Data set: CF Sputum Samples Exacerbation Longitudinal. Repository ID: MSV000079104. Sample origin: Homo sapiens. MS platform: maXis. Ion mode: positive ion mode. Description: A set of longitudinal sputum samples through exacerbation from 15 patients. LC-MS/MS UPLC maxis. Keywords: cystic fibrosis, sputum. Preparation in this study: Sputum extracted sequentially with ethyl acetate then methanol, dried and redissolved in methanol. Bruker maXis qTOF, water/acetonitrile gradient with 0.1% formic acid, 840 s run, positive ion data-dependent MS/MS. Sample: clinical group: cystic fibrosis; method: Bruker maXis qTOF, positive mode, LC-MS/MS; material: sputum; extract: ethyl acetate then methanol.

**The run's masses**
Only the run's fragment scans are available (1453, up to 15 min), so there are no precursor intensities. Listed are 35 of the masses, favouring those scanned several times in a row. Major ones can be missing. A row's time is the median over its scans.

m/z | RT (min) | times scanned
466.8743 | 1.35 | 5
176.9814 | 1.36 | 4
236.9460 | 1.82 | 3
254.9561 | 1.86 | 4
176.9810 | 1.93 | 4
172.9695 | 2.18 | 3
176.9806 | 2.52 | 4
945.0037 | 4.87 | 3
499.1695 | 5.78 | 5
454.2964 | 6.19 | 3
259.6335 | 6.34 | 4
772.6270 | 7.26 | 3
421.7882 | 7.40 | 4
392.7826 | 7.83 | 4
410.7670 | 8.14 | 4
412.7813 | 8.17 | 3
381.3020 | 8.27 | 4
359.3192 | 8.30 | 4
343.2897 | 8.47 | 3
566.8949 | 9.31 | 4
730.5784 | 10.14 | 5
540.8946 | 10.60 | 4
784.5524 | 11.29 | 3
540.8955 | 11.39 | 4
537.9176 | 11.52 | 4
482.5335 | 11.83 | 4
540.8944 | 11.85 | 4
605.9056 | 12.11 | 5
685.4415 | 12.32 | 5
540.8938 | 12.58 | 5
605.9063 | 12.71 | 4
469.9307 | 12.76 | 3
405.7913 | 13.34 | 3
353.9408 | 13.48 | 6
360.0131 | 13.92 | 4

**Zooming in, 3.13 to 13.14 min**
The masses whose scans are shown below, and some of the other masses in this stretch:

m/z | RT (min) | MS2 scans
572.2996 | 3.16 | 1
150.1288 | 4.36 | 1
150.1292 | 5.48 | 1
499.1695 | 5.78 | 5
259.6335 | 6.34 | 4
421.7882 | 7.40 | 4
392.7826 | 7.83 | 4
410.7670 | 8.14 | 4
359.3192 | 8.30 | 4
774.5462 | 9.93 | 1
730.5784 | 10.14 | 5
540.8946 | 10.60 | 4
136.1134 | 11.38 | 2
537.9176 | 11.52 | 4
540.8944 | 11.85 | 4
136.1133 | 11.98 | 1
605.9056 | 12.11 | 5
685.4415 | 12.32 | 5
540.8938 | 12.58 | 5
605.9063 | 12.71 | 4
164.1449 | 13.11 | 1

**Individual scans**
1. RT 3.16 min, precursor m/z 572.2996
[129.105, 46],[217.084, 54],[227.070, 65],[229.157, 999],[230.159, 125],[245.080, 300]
C25H42N5O10+; most likely C25H41N5O10 as [M+H]+. No structure assigned.

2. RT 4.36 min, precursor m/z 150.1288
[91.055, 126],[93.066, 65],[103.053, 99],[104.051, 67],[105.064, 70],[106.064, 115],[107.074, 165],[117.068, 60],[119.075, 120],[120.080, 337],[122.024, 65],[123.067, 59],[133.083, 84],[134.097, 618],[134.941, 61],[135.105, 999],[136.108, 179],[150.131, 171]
The ion is C10H16N+. Likely class: Pyridines and derivatives.

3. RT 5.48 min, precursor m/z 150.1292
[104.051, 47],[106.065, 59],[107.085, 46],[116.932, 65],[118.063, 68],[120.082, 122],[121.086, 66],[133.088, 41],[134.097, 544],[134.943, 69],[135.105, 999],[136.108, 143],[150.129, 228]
The ion is C10H16N+.

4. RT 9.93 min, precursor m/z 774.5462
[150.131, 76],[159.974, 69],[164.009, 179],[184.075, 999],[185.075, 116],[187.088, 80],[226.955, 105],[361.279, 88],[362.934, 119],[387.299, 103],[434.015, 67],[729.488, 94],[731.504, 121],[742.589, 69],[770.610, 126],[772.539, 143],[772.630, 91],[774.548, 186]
The ion is C43H78NNaO7P+. Likely class: Glycerophospholipids. Another ion of the same compound would help confirm this.

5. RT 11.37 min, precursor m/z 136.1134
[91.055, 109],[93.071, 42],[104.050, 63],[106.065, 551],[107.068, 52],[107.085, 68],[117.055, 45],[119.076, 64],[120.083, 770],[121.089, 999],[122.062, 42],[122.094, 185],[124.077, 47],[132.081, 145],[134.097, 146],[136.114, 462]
The ion is C9H14N+. Likely class: Pyridines and derivatives.

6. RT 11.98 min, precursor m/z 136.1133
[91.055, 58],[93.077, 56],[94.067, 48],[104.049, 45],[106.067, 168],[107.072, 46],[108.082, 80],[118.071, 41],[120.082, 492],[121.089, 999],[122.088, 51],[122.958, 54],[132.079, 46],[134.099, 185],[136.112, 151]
The ion is C9H14N+. Likely class: Pyridines and derivatives.

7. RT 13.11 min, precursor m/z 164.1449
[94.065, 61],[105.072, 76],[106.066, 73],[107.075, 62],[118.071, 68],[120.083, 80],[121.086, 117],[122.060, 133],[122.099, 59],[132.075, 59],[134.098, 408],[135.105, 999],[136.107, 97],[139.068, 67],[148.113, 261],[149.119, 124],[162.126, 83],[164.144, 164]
C11H18N+; most likely C11H17N as [M+H]+. No structure assigned.

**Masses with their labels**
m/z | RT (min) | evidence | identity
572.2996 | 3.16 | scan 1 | probably C25H41N5O10 [M+H]+
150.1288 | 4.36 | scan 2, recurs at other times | C10H16N+ (perhaps background, or a peak's tail)
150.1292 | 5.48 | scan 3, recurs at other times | C10H16N+ (perhaps background, or a peak's tail)
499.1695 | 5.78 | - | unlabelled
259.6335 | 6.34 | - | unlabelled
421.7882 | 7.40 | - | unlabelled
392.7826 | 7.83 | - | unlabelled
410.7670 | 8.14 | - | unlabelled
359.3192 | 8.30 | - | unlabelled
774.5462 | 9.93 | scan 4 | probably C43H78NNaO7P+
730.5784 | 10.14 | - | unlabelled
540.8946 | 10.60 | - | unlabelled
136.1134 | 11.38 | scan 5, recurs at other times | C9H14N+ (perhaps background, or a peak's tail)
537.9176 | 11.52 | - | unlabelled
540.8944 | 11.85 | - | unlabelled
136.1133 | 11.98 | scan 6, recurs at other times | C9H14N+ (perhaps background, or a peak's tail)
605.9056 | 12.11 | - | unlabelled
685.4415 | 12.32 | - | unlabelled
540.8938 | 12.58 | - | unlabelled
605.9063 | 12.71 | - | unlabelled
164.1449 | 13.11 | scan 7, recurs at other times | probably C11H17N [M+H]+ (perhaps background, or a peak's tail)